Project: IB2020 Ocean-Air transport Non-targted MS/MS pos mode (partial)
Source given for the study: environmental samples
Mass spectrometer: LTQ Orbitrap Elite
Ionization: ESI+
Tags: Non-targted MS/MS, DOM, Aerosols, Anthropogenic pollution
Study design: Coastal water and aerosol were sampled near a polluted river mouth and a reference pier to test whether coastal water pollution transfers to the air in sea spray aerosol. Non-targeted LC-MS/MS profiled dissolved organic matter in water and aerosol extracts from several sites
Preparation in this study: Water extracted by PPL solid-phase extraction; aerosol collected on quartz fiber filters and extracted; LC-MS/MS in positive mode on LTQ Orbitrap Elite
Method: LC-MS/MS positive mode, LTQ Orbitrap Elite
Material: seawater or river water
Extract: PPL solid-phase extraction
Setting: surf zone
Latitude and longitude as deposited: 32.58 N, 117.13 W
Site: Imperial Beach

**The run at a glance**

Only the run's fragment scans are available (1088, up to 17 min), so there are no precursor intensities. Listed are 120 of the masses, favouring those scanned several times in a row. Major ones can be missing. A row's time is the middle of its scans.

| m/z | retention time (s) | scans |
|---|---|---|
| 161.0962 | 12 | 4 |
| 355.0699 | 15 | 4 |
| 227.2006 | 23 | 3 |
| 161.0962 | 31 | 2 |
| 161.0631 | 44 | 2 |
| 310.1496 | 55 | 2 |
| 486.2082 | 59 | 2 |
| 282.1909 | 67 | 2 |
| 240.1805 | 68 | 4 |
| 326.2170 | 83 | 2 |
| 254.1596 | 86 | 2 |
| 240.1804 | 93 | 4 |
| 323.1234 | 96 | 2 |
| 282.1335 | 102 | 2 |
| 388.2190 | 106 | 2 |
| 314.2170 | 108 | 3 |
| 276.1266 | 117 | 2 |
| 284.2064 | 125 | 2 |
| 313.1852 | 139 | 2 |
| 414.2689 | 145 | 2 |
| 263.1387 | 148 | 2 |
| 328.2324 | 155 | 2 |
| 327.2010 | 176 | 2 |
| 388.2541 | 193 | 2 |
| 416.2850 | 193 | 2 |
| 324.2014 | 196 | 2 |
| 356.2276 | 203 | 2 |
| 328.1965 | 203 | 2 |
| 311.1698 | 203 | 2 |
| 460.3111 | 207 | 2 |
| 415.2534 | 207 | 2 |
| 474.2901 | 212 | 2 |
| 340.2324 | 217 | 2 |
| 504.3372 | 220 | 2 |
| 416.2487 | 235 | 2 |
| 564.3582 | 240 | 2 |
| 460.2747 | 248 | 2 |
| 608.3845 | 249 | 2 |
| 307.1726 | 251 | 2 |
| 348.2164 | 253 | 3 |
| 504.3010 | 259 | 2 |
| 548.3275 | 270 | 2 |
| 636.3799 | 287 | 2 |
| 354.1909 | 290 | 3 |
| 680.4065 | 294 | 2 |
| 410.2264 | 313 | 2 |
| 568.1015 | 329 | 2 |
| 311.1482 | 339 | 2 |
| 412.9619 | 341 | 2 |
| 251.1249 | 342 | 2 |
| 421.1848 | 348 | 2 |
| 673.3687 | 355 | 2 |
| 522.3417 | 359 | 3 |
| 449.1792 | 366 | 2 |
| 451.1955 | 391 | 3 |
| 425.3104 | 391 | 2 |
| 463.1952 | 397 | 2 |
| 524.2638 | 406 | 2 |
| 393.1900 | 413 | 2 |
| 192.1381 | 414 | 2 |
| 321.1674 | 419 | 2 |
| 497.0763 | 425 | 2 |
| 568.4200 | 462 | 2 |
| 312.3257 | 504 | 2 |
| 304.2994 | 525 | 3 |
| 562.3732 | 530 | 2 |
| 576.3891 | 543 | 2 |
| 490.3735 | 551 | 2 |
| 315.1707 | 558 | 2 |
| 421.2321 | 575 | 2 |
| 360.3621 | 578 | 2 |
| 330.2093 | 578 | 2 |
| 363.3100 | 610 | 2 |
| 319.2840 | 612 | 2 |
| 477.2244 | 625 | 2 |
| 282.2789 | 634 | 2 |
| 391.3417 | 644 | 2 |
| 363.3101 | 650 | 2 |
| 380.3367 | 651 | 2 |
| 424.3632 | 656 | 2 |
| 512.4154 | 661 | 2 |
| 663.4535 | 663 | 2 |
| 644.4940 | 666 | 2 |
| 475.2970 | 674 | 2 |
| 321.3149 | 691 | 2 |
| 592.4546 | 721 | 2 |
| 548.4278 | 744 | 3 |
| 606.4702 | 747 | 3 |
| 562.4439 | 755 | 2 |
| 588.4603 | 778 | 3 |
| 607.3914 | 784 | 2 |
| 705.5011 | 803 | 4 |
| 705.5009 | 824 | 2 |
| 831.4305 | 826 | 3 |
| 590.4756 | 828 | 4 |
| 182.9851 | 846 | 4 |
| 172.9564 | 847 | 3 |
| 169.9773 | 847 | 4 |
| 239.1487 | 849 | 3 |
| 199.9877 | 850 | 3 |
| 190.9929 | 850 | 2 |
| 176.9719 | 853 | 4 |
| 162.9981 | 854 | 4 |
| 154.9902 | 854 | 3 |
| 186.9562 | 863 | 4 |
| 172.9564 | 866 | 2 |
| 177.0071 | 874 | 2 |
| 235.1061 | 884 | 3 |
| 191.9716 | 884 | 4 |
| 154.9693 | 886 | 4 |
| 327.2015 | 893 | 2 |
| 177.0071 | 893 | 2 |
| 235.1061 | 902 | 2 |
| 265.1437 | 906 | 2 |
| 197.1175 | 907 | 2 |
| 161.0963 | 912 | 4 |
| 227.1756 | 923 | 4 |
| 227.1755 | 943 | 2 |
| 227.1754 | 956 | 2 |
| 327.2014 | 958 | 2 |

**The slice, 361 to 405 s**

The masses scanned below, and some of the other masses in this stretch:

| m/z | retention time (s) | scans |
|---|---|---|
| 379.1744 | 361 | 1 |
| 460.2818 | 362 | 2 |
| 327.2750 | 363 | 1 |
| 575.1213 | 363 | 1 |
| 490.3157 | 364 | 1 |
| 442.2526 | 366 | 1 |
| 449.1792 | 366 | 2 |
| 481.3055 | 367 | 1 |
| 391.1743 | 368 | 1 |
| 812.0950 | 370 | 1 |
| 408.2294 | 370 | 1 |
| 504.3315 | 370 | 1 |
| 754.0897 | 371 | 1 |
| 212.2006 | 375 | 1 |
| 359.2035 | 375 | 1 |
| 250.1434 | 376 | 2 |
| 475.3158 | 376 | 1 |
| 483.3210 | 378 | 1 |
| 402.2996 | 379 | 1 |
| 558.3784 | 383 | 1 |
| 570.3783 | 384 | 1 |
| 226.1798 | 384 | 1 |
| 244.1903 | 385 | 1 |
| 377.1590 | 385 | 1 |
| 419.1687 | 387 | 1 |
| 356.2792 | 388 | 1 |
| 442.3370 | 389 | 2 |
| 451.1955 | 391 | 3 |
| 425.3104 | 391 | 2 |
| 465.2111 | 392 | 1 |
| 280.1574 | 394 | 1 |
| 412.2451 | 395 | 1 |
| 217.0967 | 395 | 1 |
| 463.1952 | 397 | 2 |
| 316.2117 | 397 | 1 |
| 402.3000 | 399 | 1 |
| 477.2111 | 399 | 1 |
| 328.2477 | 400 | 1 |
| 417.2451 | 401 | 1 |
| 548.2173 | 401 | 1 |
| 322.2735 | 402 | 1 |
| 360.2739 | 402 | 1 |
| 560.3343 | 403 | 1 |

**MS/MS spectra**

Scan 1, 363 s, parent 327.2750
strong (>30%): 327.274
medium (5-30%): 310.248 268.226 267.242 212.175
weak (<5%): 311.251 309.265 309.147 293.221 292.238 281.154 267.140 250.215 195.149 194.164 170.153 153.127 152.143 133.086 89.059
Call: C17H35N4O2+; most likely C17H34N4O2 as [M+H]+. No structure assigned. (p = 0.98).
Annotated peaks:
- 152.143 = C10H18N+
- 153.127 = C10H17O+
- 170.153 = C10H20NO+
- 194.164 = C11H20N3+
- 195.149 = C11H19N2O+
- 212.175 = C11H22N3O+
- 250.215 = C16H28NO+ (loss of CH7N3O)
- 267.242 = C16H31N2O+ (loss of CH4N2O)
- 268.226 = C16H30NO2+ (loss of CH5N3)
- 292.238 = C17H30N3O+ (loss of H2O + NH3)
- 310.248 = C17H32N3O2+ (loss of NH3)
- 327.274 = C17H35N4O2+ (precursor)

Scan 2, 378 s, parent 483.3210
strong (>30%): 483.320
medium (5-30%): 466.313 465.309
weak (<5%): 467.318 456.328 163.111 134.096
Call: Ion formula probably C29H43N2O4+. (p = 0.61).
Annotated peaks:
- 134.096 = C9H12N+
- 163.111 = C11H15O+
- 465.309 = C29H41N2O3+ (loss of H2O)
- 483.320 = C29H43N2O4+ (precursor)

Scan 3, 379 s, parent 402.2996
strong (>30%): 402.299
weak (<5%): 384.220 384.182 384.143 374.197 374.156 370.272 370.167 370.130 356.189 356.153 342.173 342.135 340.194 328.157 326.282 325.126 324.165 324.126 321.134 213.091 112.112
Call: Ion formula probably C25H40NO3+. This scan alone may not settle the call.

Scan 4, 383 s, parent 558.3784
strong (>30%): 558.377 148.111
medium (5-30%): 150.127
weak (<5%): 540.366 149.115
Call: Ion formula probably C33H52NO6+. Another ion of the same compound would help confirm this. (p = 0.64).
Annotated peaks:
- 148.111 = C10H14N+
- 150.127 = C10H16N+
- 540.366 = C33H50NO5+ (loss of H2O)
- 558.377 = C33H52NO6+ (precursor)

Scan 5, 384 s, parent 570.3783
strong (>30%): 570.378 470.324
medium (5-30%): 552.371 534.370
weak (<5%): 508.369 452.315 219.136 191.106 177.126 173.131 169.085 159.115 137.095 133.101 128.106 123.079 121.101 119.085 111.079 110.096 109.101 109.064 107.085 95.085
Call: Ion formula probably C34H52NO6+. (p = 0.79).
Annotated peaks:
- 95.085 = C7H11+
- 107.085 = C8H11+
- 109.064 = C7H9O+
- 109.101 = C8H13+
- 110.096 = C7H12N+
- 111.079 = C7H11O+
- 119.085 = C9H11+
- 121.101 = C9H13+
- 123.079 = C8H11O+
- 128.106 = C7H14NO+
- 133.101 = C10H13+
- 137.095 = C9H13O+
- 159.115 = C12H15+
- 169.085 = C9H13O3+
- 173.131 = C13H17+
- 177.126 = C12H17O+
- 191.106 = C12H15O2+
- 219.136 = C14H19O2+
- 452.315 = C29H42NO3+
- 470.324 = C29H44NO4+
- 570.378 = C34H52NO6+ (precursor)

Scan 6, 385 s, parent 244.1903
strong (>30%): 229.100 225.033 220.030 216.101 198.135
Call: Ion formula C13H26NO3+; adduct and structure open. This scan alone may not settle the call.

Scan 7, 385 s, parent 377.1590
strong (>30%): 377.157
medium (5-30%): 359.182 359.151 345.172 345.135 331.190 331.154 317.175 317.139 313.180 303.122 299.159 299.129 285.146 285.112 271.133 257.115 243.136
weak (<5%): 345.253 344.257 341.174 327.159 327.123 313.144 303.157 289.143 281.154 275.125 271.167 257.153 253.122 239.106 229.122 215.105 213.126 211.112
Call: Ion formula C20H25O7+; adduct and structure open. This scan alone may not settle the call.

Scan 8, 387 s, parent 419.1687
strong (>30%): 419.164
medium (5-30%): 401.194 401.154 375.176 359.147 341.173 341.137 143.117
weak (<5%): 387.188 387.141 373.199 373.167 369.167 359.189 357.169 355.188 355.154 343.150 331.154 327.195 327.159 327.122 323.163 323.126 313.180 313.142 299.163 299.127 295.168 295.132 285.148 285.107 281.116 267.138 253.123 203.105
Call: Neutral losses: CH4O to 387.141, CO2 to 375.176, C2H4O2 to 359.147. By mass alone: 143.117 C7H15N2O+. Formula: undetermined. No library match.

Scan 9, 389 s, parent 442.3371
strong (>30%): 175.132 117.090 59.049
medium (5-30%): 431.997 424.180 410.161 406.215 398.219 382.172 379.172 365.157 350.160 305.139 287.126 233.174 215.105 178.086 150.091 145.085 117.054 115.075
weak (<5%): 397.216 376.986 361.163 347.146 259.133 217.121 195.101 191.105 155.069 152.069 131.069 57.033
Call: [M+NH4]+ of C21H44O8, probably PPG (7), CC(O)COC(C)COC(C)COC(C)COC(C)COC(C)COC(C)CO. (p = 0.82). Class: Organooxygen compounds.
Ranked candidates for C21H44O8 [M+NH4]+:
- PPG (7), CC(O)COC(C)COC(C)COC(C)COC(C)COC(C)COC(C)CO 0.82
- other 0.18
Annotated peaks:
- 57.033 = C3H5O+
- 59.049 = C3H7O+
- 115.075 = C6H11O2+
- 117.054 = C5H9O3+
- 117.090 = C6H13O2+
- 131.069 = C6H11O3+
- 145.085 = C7H13O3+
- 150.091 = C9H12NO+
- 152.069 = C8H10NO2+
- 155.069 = C8H11O3+
- 175.132 = C9H19O3+
- 178.086 = C10H12NO2+
- 191.105 = C12H15O2+
- 195.101 = C11H15O3+
- 217.121 = C14H17O2+
- 233.174 = C12H25O4+

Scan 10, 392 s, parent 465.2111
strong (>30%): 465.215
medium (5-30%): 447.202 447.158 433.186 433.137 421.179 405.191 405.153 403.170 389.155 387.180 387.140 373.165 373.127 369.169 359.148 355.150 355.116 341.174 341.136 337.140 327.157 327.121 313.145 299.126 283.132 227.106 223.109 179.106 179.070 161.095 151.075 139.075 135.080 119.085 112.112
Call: Ion formula probably C24H33O9+.

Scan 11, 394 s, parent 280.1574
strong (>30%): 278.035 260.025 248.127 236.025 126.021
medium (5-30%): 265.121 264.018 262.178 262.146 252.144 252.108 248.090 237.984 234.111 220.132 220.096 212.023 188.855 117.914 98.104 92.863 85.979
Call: Ion formula C12H26NO4S+; adduct and structure open. This scan alone may not settle the call.

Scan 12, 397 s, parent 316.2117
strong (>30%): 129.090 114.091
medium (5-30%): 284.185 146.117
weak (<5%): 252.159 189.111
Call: C16H30NO5+; most likely C16H29NO5 as [M+H]+. No structure assigned. (p = 0.98). Class: Fatty Acyls.
Ranked candidates for C16H29NO5 [M+H]+:
- O=C(O)CCCCCCCCC(=O)NCCCCCC(=O)O (in silico) 0.04
- COC(=O)CCCCCCC(=O)NCCCCCC(=O)OC (in silico) 0.03
- COC(=O)CCCCCNC(=O)CCCCCCCC(=O)O (in silico) 0.03
- other 0.90
Annotated peaks:
- 114.091 = C6H12NO+
- 129.090 = C7H13O2+
- 146.117 = C7H16NO2+
- 189.111 = C9H17O4+
- 252.159 = C14H22NO3+
- 284.185 = C15H26NO4+ (loss of CH4O)

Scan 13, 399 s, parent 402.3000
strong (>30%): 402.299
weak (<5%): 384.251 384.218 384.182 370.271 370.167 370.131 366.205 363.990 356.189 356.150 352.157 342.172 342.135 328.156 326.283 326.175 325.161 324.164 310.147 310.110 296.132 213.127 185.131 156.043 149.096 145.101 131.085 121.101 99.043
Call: Ion formula probably C25H40NO3+.

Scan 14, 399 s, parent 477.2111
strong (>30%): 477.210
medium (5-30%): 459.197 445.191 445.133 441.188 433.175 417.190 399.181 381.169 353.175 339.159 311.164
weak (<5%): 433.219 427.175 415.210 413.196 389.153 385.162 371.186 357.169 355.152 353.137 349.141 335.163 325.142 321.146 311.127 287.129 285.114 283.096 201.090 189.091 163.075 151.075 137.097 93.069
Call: Ion formula C25H33O9+; adduct and structure open.

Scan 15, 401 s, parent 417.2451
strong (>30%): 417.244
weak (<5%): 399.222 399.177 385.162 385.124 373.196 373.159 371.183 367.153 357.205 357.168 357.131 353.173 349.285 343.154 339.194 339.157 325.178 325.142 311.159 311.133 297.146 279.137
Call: Ion formula probably C19H38NaO8+. This scan alone may not settle the call.

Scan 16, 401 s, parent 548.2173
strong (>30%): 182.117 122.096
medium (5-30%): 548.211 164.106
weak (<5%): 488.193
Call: Ranked ion formulas (unconfirmed): C24H40NO9P2+ 0.58. If right, neutral C24H39NO9P2, [M+H]+. Under C24H40NO9P2+: fragments: 488.193 C22H36NO7P2+, 182.117 C10H16NO2+, 164.106 C10H14NO+, 122.096 C8H12N+. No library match.

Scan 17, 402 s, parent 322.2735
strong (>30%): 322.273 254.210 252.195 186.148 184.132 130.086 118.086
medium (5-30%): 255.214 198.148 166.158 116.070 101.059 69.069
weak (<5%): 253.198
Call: C20H36NO2+; most likely C20H35NO2 as [M+H]+. No structure assigned. (p = 0.87).
Annotated peaks:
- 69.069 = C5H9+
- 101.059 = C5H9O2+
- 116.070 = C5H10NO2+
- 118.086 = C5H12NO2+
- 130.086 = C6H12NO2+
- 166.158 = C11H20N+
- 184.132 = C10H18NO2+
- 186.148 = C10H20NO2+
- 198.148 = C11H20NO2+
- 252.195 = C15H26NO2+ (loss of C5H10)
- 254.210 = C15H28NO2+ (loss of C5H8)
- 322.273 = C20H36NO2+ (precursor)

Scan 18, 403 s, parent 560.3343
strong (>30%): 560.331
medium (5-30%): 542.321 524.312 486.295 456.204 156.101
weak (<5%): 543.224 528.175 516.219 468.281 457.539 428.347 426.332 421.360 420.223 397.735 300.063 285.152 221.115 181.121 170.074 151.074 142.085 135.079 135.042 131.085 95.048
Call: Neutral losses: H2O to 542.321, 2 H2O to 524.312. By mass alone: 156.101 C8H14NO2+, 142.085 C7H12NO2+, 135.079 C9H11O+, 131.085 C10H11+. Formula: undetermined. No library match.

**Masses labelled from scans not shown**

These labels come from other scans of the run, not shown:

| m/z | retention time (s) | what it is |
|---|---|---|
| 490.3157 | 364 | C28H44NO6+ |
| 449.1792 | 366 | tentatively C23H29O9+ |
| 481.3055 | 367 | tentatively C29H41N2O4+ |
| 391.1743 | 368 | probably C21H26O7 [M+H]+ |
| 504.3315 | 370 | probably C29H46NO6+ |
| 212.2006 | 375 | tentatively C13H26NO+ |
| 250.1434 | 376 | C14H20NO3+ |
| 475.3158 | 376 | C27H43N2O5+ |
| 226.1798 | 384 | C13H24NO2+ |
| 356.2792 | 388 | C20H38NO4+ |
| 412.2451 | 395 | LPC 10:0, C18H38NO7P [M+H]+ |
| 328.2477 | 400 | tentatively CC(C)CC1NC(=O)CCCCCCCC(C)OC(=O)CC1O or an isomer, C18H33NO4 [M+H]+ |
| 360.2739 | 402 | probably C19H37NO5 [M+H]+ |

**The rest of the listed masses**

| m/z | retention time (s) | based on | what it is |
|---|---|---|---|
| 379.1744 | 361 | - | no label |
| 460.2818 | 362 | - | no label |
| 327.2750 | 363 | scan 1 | probably C17H34N4O2 [M+H]+ |
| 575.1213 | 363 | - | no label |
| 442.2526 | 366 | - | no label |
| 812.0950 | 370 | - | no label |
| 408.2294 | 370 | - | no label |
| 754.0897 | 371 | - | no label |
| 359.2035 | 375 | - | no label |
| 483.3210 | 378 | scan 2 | tentatively C29H43N2O4+ |
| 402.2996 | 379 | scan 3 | tentatively C25H40NO3+ |
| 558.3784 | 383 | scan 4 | tentatively C33H52NO6+ |
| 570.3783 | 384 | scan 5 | tentatively C34H52NO6+ |
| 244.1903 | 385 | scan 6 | probably C13H26NO3+ |
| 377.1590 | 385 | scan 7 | probably C20H25O7+ |
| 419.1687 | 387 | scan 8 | no label |
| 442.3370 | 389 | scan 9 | likely PPG (7), C21H44O8 [M+NH4]+, usually a lab contaminant |
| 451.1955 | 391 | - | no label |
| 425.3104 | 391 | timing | probably [M+H]+ of the molecule that gives 442.3370 (likely PPG (7)), usually a lab contaminant |
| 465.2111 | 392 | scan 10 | tentatively C24H33O9+ |
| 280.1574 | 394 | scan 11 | probably C12H26NO4S+ |
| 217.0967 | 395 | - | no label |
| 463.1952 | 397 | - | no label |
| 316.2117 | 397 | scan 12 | probably C16H29NO5 [M+H]+ |
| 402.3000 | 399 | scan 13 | tentatively C25H40NO3+ |
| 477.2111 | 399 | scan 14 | probably C25H33O9+ |
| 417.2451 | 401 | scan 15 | tentatively C19H38NaO8+ |
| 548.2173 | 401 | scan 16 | no label |
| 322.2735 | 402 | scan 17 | probably C20H35NO2 [M+H]+ |
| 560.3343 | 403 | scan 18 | no label |

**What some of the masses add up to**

- At 389 s, 2 masses probably come from one molecule, likely PPG (7) (C21H44O8), usually a lab contaminant: 442.3370 [M+NH4]+ and 425.3104 [M+H]+.